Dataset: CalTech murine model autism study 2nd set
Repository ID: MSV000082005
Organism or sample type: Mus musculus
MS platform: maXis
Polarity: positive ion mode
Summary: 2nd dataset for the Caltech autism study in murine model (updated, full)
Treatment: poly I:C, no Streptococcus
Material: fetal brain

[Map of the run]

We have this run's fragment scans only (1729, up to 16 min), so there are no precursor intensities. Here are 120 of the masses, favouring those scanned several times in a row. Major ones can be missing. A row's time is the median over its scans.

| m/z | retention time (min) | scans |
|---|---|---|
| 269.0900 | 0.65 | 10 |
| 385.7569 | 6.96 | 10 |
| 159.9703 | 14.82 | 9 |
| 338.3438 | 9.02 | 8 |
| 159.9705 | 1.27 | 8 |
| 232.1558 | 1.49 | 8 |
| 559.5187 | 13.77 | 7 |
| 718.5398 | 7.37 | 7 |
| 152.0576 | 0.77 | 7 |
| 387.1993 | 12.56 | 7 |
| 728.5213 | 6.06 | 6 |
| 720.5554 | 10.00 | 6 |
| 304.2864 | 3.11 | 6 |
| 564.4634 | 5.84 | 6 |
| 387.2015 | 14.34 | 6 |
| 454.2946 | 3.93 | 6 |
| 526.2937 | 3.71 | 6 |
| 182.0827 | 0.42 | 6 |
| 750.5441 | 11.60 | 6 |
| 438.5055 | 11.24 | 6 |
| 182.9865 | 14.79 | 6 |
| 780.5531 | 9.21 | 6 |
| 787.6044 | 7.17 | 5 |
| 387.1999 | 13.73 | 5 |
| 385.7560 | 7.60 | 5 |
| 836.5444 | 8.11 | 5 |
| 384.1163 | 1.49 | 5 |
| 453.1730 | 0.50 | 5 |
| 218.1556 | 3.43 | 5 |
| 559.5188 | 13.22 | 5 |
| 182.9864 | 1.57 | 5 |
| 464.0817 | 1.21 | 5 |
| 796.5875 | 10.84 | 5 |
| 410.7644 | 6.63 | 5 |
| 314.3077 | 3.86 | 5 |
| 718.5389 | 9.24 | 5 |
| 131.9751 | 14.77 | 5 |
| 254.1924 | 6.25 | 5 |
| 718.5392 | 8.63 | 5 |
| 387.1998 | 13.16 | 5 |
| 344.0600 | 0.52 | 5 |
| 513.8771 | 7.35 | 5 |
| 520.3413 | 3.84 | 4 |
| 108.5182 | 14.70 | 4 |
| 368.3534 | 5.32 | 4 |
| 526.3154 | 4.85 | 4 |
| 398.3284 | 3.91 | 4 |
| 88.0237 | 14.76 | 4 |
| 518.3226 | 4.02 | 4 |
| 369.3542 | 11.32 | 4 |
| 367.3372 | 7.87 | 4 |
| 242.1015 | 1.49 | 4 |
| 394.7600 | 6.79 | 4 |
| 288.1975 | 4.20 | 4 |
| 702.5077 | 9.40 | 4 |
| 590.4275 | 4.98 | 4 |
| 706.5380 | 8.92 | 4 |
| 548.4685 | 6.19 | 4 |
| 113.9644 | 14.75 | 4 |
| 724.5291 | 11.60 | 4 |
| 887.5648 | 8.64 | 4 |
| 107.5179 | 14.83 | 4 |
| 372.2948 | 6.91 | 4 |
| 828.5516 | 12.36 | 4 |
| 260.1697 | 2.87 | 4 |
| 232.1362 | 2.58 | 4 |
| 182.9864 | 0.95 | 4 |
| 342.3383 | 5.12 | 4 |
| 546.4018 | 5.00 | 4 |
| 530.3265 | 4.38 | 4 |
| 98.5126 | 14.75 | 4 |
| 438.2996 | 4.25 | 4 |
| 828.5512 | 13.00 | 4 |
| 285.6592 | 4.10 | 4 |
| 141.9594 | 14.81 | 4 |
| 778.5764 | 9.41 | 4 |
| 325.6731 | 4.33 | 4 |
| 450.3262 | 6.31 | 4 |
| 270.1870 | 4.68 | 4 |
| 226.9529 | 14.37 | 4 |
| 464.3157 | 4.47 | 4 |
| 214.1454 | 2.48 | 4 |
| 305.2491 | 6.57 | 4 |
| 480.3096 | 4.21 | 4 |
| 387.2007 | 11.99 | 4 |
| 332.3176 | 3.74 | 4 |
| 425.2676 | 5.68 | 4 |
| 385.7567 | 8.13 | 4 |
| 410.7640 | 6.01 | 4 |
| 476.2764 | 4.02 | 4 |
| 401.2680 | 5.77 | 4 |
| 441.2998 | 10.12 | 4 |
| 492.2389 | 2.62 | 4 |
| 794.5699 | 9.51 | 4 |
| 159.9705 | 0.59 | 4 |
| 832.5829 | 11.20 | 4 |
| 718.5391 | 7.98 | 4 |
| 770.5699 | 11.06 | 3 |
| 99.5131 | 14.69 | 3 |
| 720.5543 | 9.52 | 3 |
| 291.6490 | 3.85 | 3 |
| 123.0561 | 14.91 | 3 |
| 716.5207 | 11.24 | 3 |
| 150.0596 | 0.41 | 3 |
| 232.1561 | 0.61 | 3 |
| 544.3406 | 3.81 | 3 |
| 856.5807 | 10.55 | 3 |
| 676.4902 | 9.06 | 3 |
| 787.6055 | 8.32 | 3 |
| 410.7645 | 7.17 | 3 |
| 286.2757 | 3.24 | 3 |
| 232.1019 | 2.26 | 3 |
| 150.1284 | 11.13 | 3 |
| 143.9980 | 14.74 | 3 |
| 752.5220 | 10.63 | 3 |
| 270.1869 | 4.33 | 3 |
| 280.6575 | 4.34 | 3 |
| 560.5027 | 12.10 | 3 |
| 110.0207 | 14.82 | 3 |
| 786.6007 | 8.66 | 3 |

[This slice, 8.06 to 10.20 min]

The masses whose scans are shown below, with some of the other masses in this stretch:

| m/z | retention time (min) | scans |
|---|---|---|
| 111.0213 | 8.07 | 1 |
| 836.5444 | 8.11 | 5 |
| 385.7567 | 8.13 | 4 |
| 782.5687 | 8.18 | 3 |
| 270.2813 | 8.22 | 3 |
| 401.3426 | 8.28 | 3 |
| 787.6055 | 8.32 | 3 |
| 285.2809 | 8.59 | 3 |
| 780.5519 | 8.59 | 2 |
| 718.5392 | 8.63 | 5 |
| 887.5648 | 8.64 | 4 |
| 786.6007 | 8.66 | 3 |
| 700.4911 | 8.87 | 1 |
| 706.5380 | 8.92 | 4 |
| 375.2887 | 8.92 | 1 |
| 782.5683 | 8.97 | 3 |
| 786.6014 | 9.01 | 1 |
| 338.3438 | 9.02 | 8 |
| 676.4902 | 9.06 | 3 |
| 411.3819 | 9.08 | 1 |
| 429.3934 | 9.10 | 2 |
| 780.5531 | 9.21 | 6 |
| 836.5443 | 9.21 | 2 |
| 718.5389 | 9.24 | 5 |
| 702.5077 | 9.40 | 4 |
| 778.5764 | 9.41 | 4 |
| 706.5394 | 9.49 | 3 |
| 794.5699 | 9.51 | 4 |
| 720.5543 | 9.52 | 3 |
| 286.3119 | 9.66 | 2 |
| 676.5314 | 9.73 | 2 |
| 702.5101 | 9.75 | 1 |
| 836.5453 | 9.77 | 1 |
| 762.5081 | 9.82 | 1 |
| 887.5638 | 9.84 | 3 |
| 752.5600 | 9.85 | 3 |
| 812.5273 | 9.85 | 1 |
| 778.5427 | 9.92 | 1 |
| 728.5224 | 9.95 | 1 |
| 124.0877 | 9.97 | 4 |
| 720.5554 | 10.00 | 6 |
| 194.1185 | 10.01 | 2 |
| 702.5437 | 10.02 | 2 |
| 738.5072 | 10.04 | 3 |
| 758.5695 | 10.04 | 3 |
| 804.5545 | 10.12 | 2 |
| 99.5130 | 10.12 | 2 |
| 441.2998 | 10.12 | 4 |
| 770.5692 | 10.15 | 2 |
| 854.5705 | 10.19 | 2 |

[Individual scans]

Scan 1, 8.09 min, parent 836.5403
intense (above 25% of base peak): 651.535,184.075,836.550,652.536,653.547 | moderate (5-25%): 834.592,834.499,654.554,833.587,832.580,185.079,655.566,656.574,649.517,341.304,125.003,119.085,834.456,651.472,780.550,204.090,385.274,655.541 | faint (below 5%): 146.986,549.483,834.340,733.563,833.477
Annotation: The ion is C46H79NO10P+. Class: Glycerophospholipids.
Peak formulas, by exact mass:
  836.550 C46H79NO10P+ (precursor)
  780.550 C44H79NO8P+
  341.304 C21H41O3+
  184.075 C5H15NO4P+
  146.986 C4H4O4P+
  119.085 C9H11+

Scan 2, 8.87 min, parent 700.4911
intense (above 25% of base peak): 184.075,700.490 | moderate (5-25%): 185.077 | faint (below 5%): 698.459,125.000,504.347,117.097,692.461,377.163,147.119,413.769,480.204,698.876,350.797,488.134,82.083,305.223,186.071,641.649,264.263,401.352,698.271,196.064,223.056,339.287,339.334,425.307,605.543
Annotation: phosphatidylcholine; PC 30:3; C38H70NO8P; [M+H]+.

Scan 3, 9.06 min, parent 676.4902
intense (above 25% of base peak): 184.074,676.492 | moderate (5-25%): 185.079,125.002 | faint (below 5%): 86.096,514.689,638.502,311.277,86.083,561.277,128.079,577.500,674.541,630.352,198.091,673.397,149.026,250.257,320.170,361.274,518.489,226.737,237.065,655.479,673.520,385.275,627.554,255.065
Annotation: phosphatidylcholine; PC 28:1; C36H70NO8P; [M+H]+.
Peak formulas, by exact mass:
  676.492 C36H71NO8P+ (precursor)
  184.074 C5H15NO4P+
  125.002 C2H6O4P+
  86.096 C5H12N+

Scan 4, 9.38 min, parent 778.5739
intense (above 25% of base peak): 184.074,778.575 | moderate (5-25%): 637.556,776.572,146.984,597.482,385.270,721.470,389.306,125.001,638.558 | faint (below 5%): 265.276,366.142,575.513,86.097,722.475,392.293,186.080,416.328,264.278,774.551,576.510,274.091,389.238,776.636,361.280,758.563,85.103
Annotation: The ion is C45H81NO7P+. Class: Glycerophospholipids.
Peak formulas, by exact mass:
  389.306 C25H41O3+
  184.074 C5H15NO4P+
  146.984 C4H4O4P+
  125.001 C2H6O4P+

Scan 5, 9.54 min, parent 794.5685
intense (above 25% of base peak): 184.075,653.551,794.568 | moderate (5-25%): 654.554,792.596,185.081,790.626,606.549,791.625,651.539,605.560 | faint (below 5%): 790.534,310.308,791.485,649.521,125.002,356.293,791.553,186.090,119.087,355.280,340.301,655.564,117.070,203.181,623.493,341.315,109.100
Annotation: The ion is C45H81NO8P+. Class: Glycerophospholipids.
Peak formulas, by exact mass:
  794.568 C45H81NO8P+ (precursor)
  606.549 C38H72NO4+

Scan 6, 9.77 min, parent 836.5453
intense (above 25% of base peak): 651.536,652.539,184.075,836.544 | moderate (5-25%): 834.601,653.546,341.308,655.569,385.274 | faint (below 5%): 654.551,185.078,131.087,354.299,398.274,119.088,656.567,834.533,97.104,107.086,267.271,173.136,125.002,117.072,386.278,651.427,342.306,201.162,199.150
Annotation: [M+H]+ of PS 40:6, C46H78NO10P (rule-based lipid annotation).
Peak formulas, by exact mass:
  836.544 C46H79NO10P+ (precursor)
  655.569 C43H75O4+
  341.308 C21H41O3+

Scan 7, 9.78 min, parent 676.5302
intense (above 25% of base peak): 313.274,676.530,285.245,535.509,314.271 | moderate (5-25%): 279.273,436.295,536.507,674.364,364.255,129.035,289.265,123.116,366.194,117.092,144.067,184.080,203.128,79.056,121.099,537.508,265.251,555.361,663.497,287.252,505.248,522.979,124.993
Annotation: Likely the lipid PE O-32:1 (C37H74NO7P, [M+H]+).
Peak formulas, by exact mass:
  676.530 C37H75NO7P+ (precursor)
  536.507 C34H66NO3+
  535.509 C35H67O3+
  314.271 C18H36NO3+
  313.274 C19H37O3+
  285.245 C17H33O3+
  203.128 C10H19O4+
  144.067 C6H10NO3+
  129.035 C9H5O+
  117.092 C6H13O2+
  79.056 C6H7+

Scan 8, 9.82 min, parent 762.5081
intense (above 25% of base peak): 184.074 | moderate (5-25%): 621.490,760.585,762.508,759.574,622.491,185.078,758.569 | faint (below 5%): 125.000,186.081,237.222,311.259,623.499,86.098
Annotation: The ion is C43H73NO8P+. Class: Glycerophospholipids.
Peak formulas, by exact mass:
  762.508 C43H73NO8P+ (precursor)
  184.074 C5H15NO4P+

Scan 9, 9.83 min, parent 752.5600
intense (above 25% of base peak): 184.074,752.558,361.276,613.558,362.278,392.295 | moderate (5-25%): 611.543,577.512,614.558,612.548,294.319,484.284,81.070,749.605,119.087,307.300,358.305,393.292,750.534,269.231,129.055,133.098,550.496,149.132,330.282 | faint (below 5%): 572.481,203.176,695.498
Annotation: The ion is C43H79NO7P+. Class: Glycerophospholipids.
Peak formulas, by exact mass:
  752.558 C43H79NO7P+ (precursor)
  613.558 C41H73O3+
  612.548 C37H75NO3P+
  611.543 C41H71O3+
  484.284 C25H43NO6P+
  361.276 C23H37O3+
  330.282 C22H36NO+
  307.300 C21H39O+
  294.319 C20H40N+
  184.074 C5H15NO4P+
  149.132 C11H17+
  129.055 C6H9O3+
  119.087 C9H11+
  81.070 C6H9+

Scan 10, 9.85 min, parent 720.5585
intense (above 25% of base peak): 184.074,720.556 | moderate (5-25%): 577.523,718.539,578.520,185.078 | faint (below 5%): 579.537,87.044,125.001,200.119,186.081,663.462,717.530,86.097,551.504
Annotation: Fragments are those of a phosphatidylcholine. Mass fits PC 31:0, C39H78NO8P, as [M+H]+.
Peak formulas, by exact mass:
  720.556 C39H79NO8P+ (precursor)
  578.520 C36H68NO4+
  577.523 C37H69O4+
  184.074 C5H15NO4P+

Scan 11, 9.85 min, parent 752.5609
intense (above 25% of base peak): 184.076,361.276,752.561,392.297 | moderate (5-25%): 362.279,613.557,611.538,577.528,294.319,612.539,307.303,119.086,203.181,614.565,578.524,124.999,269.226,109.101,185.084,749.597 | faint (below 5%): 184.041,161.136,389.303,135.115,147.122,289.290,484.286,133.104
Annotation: The ion is C43H79NO7P+. Class: Glycerophospholipids.
Peak formulas, by exact mass:
  752.561 C43H79NO7P+ (precursor)
  613.557 C41H73O3+
  612.539 C40H70NO3+
  389.303 C25H41O3+
  361.276 C23H37O3+
  307.303 C21H39O+
  294.319 C20H40N+
  269.226 C20H29+
  203.181 C15H23+
  184.041 C11H6NO2+
  124.999 C2H6O4P+
  119.086 C9H11+
  109.101 C8H13+

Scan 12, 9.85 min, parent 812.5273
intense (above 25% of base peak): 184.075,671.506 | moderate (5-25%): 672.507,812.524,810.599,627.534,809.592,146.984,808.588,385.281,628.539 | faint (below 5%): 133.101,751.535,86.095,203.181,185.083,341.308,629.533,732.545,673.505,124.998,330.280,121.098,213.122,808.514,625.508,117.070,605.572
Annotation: The ion is C47H75NO8P+. Class: Glycerophospholipids.
Peak formulas, by exact mass:
  812.524 C47H75NO8P+ (precursor)
  671.506 C45H67O4+
  203.181 C15H23+
  146.984 C4H4O4P+
  133.101 C10H13+

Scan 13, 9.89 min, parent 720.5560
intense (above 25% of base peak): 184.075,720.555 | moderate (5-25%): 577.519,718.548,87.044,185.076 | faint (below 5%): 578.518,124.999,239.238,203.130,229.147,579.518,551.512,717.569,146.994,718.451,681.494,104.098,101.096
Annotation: PC 31:0, C39H78NO8P, [M+H]+; phosphatidylcholine by its class-specific fragments.
Peak formulas, by exact mass:
  720.555 C39H79NO8P+ (precursor)
  578.518 C36H68NO4+
  184.075 C5H15NO4P+
  87.044 C4H7O2+

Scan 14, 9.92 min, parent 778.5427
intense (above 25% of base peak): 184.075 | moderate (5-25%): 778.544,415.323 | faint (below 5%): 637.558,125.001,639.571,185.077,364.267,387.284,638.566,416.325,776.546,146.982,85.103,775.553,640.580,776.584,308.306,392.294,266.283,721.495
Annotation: Lipid: PC 36:6 (C44H76NO8P, [M+H]+).
Peak formulas, by exact mass:
  778.544 C44H77NO8P+ (precursor)
  637.558 C43H73O3+
  415.323 C27H43O3+

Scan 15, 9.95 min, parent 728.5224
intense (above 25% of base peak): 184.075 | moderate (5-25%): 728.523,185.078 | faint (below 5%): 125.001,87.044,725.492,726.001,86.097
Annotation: [M+H]+ of PC 32:3, C40H74NO8P (rule-based lipid annotation).
Peak formulas, by exact mass:
  728.523 C40H75NO8P+ (precursor)
  125.001 C2H6O4P+

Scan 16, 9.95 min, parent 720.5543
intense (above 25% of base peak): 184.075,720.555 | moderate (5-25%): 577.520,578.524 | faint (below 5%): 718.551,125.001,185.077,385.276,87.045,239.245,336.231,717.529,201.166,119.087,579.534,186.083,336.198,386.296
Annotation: [M+H]+ of PC 31:0, C39H78NO8P (rule-based lipid annotation).
Peak formulas, by exact mass:
  577.520 C37H69O4+

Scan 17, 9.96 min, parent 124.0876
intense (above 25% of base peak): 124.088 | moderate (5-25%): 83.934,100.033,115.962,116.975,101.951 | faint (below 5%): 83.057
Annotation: Tentative composition C6H10N3+. A better scan would help confirm this.

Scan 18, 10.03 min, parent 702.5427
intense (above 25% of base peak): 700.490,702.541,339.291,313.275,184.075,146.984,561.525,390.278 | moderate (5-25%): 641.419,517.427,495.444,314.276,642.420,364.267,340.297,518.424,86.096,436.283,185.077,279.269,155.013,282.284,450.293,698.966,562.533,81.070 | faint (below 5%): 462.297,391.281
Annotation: The ion is C39H77NO7P+. Class: Glycerophospholipids.
Peak formulas, by exact mass:
  702.541 C39H77NO7P+ (precursor)
  562.533 C33H73NO3P+
  561.525 C37H69O3+
  495.444 C31H59O4+
  462.297 C23H45NO6P+
  436.283 C21H43NO6P+
  390.278 C20H41NO4P+
  339.291 C21H39O3+
  313.275 C19H37O3+
  279.269 C19H35O+
  184.075 C5H15NO4P+
  146.984 C4H4O4P+
  86.096 C5H12N+
  81.070 C6H9+

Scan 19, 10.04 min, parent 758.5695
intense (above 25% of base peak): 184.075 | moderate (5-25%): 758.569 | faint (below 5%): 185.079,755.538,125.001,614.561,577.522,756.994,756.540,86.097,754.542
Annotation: PC 34:2, C42H80NO8P, [M+H]+; phosphatidylcholine by its class-specific fragments. Sum composition; the individual chains are not resolved.
Peak formulas, by exact mass:
  758.569 C42H81NO8P+ (precursor)
  184.075 C5H15NO4P+

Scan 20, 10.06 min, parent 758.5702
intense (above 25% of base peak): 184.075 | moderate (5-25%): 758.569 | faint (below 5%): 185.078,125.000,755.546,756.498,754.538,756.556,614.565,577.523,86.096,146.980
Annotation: [M+H]+ of PC 34:2, C42H80NO8P (rule-based lipid annotation).
Peak formulas, by exact mass:
  758.569 C42H81NO8P+ (precursor)
  184.075 C5H15NO4P+

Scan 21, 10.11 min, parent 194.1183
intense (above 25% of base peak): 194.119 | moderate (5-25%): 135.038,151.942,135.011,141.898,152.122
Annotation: Tentative composition C11H16NO2+.

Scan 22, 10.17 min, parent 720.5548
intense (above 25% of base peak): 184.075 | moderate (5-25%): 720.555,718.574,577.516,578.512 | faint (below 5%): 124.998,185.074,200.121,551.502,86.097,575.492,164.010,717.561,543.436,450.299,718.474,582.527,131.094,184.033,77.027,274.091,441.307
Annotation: Level 3: PC 31:0 | C39H78NO8P | [M+H]+.

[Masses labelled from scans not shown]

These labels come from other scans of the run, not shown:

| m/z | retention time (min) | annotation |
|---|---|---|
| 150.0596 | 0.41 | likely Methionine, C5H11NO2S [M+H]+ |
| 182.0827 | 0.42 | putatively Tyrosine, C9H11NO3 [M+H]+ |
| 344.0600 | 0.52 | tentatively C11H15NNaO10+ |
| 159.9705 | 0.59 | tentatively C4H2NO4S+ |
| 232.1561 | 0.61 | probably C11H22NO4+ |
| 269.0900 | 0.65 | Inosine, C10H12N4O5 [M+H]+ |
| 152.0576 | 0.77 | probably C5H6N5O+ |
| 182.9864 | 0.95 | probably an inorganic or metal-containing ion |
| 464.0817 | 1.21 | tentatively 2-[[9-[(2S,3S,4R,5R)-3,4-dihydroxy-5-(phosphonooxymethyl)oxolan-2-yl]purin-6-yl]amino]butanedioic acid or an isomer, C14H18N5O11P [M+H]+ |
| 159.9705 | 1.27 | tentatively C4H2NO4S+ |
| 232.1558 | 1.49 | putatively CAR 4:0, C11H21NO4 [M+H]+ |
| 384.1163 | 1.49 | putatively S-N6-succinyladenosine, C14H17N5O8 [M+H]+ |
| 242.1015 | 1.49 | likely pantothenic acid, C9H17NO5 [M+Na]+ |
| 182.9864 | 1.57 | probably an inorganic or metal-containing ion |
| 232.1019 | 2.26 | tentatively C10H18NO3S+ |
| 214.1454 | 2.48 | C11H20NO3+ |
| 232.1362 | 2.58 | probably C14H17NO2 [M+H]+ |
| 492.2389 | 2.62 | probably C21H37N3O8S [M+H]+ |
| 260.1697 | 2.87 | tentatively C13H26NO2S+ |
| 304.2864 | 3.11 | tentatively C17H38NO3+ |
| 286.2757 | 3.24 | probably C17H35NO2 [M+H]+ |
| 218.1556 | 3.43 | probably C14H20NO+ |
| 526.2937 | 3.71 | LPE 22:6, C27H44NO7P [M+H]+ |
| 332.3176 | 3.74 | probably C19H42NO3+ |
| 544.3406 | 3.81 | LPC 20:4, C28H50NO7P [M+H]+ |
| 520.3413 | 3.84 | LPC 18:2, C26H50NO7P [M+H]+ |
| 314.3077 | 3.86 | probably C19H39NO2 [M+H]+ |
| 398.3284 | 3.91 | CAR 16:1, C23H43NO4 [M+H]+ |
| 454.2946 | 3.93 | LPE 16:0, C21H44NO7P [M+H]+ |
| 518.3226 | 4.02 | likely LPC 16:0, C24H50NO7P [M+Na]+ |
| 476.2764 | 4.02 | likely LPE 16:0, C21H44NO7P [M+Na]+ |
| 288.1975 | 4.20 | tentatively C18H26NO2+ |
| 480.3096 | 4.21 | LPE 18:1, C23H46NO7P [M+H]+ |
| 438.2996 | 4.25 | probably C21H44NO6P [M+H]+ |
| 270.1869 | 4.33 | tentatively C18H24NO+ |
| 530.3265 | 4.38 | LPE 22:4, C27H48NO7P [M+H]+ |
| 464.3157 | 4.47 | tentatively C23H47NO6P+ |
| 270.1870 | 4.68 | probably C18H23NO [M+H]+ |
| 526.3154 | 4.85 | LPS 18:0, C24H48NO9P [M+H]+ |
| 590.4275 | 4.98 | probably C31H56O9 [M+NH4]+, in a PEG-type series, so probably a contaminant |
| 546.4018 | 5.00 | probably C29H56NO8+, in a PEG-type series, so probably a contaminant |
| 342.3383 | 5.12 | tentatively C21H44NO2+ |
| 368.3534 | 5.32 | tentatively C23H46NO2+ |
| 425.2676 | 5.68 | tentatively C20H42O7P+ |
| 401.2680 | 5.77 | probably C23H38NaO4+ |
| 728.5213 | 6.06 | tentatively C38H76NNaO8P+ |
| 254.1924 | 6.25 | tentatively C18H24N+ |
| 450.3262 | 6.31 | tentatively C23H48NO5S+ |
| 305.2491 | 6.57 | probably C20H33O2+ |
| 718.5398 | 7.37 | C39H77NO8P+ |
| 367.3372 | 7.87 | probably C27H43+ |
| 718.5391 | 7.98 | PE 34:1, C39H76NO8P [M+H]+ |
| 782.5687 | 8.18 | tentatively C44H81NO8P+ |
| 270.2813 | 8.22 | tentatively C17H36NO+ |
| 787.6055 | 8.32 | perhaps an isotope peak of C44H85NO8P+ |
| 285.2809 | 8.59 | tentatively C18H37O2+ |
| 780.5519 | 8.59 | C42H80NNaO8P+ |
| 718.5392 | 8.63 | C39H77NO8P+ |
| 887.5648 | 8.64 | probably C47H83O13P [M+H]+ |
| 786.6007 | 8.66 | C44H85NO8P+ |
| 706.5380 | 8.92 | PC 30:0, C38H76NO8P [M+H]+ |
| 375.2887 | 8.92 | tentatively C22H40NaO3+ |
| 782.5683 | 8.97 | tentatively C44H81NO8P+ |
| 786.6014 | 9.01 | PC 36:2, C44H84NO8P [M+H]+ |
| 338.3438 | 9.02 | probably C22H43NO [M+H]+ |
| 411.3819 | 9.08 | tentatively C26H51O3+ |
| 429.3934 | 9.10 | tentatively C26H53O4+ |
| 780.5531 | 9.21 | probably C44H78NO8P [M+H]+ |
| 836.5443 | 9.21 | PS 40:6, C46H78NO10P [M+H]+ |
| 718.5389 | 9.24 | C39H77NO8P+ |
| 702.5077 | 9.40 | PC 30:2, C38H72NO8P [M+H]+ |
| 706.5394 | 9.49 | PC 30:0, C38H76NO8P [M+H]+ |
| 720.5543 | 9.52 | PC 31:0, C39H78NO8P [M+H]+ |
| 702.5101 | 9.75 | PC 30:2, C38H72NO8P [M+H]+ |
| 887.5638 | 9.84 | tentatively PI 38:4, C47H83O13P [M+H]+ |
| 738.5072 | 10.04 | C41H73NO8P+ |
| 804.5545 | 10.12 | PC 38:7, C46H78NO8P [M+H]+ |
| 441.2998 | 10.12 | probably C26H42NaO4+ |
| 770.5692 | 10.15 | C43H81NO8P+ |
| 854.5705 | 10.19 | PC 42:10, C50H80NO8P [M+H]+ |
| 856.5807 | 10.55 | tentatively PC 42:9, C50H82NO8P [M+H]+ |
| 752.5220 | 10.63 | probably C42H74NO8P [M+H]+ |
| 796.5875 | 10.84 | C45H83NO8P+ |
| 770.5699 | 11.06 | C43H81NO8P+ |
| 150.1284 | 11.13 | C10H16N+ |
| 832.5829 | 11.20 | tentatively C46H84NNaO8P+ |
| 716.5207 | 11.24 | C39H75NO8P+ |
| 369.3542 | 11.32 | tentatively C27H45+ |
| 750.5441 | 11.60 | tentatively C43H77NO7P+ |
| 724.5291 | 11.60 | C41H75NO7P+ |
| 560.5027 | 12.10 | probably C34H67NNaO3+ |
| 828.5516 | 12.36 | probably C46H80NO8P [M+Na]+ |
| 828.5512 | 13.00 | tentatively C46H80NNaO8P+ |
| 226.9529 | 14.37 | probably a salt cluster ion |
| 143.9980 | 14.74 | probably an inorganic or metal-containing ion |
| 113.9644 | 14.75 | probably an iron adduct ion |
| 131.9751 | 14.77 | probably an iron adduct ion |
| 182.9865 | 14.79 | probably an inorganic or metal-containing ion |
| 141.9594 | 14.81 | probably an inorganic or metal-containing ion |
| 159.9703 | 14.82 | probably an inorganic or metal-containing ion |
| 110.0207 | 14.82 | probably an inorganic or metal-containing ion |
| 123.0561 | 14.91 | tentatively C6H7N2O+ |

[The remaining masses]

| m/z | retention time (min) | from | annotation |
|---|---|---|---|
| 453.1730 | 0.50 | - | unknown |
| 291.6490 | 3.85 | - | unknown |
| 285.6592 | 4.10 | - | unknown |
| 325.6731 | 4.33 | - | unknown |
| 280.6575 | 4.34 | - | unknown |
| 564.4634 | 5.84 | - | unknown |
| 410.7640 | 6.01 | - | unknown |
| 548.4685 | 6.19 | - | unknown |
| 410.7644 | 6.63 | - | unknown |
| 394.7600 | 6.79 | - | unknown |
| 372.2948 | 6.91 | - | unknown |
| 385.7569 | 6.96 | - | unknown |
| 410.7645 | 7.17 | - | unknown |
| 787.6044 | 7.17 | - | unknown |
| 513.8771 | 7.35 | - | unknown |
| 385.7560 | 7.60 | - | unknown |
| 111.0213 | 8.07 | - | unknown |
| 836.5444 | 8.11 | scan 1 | C46H79NO10P+ |
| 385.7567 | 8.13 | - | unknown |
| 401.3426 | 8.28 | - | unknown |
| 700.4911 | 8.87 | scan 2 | PC 30:3, C38H70NO8P [M+H]+ |
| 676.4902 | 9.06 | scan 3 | PC 28:1, C36H70NO8P [M+H]+ |
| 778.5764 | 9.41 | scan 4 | C45H81NO7P+ |
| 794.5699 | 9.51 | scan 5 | C45H81NO8P+ |
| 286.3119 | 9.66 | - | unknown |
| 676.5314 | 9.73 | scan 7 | likely PE O-32:1, C37H74NO7P [M+H]+ |
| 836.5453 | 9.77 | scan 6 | PS 40:6, C46H78NO10P [M+H]+ |
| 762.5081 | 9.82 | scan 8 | C43H73NO8P+ |
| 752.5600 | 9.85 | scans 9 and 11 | C43H79NO7P+ |
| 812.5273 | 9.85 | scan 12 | C47H75NO8P+ |
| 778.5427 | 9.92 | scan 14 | PC 36:6, C44H76NO8P [M+H]+ |
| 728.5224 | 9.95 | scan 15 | PC 32:3, C40H74NO8P [M+H]+ |
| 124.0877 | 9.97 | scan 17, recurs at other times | tentatively C6H10N3+ (perhaps background, or a peak's tail) |
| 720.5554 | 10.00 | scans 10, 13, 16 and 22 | PC 31:0, C39H78NO8P [M+H]+ |
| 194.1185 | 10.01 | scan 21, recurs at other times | tentatively C11H16NO2+ (perhaps background, or a peak's tail) |
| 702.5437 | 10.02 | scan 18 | C39H77NO7P+ |
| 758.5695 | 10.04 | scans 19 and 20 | PC 34:2, C42H80NO8P [M+H]+ |
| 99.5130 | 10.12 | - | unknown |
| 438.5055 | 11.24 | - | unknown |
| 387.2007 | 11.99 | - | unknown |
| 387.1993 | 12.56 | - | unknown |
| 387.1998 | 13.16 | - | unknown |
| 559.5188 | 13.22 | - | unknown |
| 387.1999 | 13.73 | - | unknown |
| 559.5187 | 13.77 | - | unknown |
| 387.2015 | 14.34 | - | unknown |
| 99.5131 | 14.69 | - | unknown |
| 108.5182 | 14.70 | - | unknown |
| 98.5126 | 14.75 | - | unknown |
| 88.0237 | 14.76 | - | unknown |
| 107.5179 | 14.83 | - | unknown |